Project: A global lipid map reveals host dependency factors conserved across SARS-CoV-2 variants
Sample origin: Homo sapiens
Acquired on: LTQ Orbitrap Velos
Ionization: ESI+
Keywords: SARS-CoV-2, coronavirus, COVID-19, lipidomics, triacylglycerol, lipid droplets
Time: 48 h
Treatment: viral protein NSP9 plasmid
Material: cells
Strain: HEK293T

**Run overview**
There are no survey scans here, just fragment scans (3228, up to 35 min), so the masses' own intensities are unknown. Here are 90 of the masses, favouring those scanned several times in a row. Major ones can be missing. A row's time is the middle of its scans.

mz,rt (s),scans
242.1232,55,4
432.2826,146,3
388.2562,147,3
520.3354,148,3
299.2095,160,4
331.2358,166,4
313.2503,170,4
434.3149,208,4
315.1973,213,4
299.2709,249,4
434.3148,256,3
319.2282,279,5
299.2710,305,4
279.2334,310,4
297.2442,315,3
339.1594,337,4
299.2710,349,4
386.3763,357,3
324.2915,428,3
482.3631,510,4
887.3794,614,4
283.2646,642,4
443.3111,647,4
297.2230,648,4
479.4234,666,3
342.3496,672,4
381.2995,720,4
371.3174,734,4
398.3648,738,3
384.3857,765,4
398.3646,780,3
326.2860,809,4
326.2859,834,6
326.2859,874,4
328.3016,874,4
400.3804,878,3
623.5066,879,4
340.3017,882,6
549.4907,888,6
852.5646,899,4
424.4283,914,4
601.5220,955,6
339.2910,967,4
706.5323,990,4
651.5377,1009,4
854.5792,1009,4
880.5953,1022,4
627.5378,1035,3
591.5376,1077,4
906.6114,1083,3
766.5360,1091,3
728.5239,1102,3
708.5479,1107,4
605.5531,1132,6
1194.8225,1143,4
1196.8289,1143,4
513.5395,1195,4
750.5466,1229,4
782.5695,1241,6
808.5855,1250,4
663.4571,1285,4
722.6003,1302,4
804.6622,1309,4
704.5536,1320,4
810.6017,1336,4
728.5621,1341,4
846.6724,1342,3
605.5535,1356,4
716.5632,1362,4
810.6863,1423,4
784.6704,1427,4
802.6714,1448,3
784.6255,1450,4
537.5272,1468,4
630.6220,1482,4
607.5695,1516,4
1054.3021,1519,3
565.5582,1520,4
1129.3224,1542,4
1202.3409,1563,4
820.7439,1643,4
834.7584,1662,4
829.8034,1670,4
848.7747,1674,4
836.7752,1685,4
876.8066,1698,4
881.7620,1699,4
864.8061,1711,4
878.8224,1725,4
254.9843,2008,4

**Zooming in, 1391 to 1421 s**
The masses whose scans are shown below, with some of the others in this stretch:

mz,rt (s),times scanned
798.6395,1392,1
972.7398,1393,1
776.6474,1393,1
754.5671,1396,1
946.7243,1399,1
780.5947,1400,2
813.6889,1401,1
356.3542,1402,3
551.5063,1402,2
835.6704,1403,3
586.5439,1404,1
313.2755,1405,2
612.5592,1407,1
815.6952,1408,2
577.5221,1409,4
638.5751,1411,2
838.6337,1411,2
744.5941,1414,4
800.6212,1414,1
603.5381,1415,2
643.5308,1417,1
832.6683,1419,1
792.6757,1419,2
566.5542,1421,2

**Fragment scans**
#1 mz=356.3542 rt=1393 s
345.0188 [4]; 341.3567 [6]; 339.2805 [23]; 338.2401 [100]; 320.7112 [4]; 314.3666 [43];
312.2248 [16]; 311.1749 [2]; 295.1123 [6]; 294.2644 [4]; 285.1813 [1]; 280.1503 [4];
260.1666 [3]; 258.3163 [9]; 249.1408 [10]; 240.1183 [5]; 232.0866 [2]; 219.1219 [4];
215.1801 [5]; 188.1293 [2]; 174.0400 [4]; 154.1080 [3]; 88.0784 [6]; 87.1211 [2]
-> The ion is C22H46NO2+. Much of the strong signal is not assigned to this ion.

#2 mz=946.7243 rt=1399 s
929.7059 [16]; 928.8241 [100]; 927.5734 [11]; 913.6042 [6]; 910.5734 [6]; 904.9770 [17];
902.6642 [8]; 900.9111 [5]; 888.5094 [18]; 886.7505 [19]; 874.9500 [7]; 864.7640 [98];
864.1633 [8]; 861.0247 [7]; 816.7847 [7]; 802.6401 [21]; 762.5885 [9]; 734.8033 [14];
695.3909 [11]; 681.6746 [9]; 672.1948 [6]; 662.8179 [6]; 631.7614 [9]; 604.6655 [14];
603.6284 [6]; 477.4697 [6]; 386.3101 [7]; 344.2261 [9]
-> Tentative composition C52H100NO13+. A better scan would help confirm this.

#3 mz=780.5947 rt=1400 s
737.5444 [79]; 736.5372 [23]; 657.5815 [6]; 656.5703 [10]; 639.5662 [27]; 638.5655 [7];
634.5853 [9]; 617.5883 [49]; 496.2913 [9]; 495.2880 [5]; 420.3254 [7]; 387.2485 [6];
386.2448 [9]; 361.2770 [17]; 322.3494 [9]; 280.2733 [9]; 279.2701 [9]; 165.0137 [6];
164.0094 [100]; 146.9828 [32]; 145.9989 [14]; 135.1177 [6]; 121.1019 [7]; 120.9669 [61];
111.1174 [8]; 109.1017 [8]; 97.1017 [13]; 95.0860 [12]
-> Tentative composition C45H83NO7P+.

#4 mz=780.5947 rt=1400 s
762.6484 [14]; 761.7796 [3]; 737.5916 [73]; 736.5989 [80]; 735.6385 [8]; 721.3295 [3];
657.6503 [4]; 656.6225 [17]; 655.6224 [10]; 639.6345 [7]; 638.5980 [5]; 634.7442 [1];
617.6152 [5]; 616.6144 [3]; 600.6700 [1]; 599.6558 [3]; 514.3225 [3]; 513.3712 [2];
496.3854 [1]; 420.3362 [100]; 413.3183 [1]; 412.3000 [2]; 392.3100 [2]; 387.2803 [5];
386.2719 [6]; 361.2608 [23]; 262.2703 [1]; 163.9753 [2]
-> Tentative composition C45H83NO7P+. A better scan would help confirm this.

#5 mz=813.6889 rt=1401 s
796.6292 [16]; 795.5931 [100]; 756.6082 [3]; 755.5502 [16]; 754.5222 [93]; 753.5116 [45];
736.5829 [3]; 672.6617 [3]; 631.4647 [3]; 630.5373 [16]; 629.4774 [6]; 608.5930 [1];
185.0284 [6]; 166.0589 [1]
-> The ion is C47H94N2O6P+. A better scan would help confirm this. Much of the strong signal is not assigned to this ion.

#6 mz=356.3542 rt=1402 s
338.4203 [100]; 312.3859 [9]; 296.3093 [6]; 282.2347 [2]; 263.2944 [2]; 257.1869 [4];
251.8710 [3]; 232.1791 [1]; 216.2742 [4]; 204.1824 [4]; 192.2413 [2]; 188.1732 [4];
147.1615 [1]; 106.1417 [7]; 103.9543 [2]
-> Tentative composition C22H46NO2+. Much of the strong signal is not assigned to this ion.

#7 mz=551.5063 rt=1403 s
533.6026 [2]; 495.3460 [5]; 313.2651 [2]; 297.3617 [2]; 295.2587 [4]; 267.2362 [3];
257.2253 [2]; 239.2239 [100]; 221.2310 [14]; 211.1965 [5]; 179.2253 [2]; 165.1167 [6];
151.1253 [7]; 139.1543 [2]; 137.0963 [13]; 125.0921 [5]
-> The ion is C35H67O4+. A better scan would help confirm this. Much of the strong signal is not assigned to this ion.

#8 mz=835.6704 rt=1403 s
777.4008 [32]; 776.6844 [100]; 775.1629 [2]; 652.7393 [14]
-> Tentative composition C47H93N2NaO6P+. A better scan would help confirm this.

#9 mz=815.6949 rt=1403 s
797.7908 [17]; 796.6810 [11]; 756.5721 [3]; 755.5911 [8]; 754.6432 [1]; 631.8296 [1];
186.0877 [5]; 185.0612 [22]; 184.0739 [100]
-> Probably SM 42:2;O2, C47H93N2O6P, as [M+H]+. What was isolated is the M+2 isotope of that ion.

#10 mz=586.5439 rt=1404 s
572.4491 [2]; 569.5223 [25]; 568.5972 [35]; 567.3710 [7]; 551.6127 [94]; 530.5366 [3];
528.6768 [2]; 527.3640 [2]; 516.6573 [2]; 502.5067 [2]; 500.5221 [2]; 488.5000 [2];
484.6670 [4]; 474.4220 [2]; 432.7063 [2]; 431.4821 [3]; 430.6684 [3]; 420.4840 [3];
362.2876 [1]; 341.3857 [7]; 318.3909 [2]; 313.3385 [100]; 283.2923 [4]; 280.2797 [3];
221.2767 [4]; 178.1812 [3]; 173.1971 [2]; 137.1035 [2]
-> Tentative composition C35H72NO5+. A better scan would help confirm this. Much of the strong signal is not assigned to this ion.

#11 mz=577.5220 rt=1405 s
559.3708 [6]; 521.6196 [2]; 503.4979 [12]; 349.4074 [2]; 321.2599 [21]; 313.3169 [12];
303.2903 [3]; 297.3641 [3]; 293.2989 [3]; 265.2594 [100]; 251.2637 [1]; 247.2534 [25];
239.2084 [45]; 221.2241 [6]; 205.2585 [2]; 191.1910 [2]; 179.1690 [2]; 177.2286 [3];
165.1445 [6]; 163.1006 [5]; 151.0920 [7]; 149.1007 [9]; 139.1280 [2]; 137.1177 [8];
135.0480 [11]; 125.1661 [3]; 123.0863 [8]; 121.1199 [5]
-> Tentative composition C37H69O4+. A better scan would help confirm this. Much of the strong signal is not assigned to this ion.

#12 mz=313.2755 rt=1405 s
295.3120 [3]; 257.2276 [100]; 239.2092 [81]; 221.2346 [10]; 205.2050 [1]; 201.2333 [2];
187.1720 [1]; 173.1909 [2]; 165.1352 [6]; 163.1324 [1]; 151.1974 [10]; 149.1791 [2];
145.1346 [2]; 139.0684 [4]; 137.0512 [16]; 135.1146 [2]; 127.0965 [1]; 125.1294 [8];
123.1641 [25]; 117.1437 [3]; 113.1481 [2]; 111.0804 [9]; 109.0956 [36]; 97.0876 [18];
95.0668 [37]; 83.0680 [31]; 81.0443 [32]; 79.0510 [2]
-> Tentative composition C19H37O3+. Much of the strong signal is not assigned to this ion.

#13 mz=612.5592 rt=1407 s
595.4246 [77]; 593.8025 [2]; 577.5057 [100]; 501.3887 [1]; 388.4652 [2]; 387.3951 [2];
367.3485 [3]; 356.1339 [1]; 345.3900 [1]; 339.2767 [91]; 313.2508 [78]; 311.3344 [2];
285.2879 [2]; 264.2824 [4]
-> The ion is C37H74NO5+. A better scan would help confirm this.

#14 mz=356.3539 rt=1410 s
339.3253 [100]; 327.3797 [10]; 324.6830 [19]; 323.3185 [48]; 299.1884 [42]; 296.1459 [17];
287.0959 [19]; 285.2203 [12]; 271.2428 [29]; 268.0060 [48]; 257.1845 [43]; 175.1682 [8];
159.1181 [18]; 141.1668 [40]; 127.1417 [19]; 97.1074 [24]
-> The ion is C22H46NO2+.

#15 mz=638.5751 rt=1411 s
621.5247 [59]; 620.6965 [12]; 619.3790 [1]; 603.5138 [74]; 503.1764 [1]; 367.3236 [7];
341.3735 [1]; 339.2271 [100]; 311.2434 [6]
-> Tentative composition C39H76NO5+. A better scan would help confirm this. Much of the strong signal is not assigned to this ion.

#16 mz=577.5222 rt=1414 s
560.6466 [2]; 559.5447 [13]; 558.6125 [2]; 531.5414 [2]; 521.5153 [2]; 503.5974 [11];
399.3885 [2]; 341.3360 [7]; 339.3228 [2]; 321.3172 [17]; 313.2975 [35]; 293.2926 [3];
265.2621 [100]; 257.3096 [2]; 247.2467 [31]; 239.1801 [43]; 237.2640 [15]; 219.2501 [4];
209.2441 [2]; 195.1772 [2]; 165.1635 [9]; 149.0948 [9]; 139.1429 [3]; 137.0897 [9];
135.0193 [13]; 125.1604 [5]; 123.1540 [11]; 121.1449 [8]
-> The ion is C37H69O4+. A better scan would help confirm this. Much of the strong signal is not assigned to this ion.

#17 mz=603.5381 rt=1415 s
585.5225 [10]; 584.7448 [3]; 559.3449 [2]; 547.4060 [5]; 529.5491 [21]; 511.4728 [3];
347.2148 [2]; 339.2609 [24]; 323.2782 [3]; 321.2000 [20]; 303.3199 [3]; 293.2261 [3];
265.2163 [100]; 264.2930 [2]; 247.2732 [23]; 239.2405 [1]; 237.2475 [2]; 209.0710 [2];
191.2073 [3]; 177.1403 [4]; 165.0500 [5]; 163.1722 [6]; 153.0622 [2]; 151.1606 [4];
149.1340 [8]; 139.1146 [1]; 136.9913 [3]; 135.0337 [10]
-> Tentative composition C39H71O4+.

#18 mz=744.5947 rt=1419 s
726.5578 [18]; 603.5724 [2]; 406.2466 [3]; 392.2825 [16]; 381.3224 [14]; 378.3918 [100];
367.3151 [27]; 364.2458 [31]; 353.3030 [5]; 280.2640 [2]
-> Tentative composition C42H83NO7P+.

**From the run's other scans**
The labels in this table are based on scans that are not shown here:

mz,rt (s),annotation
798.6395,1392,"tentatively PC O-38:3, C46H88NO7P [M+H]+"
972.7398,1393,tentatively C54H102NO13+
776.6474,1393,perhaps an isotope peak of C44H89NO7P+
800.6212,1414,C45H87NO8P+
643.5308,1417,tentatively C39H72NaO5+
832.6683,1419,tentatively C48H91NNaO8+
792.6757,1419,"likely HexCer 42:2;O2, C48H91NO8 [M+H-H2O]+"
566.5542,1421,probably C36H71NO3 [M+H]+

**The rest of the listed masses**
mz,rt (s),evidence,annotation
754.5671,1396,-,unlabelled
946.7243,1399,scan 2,tentatively C52H100NO13+
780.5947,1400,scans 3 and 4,tentatively C45H83NO7P+
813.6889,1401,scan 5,probably C47H94N2O6P+ (the spectrum may be mixed)
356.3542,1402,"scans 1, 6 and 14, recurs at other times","probably C22H46NO2+ (the spectrum may be mixed) (perhaps background, or a peak's tail)"
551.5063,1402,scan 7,probably C35H67O4+ (the spectrum may be mixed)
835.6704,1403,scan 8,tentatively C47H93N2NaO6P+
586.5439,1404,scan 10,tentatively C35H72NO5+ (the spectrum may be mixed)
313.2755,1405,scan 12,tentatively C19H37O3+ (the spectrum may be mixed)
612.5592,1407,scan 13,probably C37H74NO5+
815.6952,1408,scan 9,perhaps an isotope peak of C47H94N2O6P+
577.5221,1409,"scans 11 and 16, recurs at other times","tentatively C37H69O4+ (the spectrum may be mixed) (perhaps background, or a peak's tail)"
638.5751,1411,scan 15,tentatively C39H76NO5+ (the spectrum may be mixed)
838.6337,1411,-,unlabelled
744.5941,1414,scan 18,tentatively C42H83NO7P+
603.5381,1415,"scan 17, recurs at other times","tentatively C39H71O4+ (perhaps background, or a peak's tail)"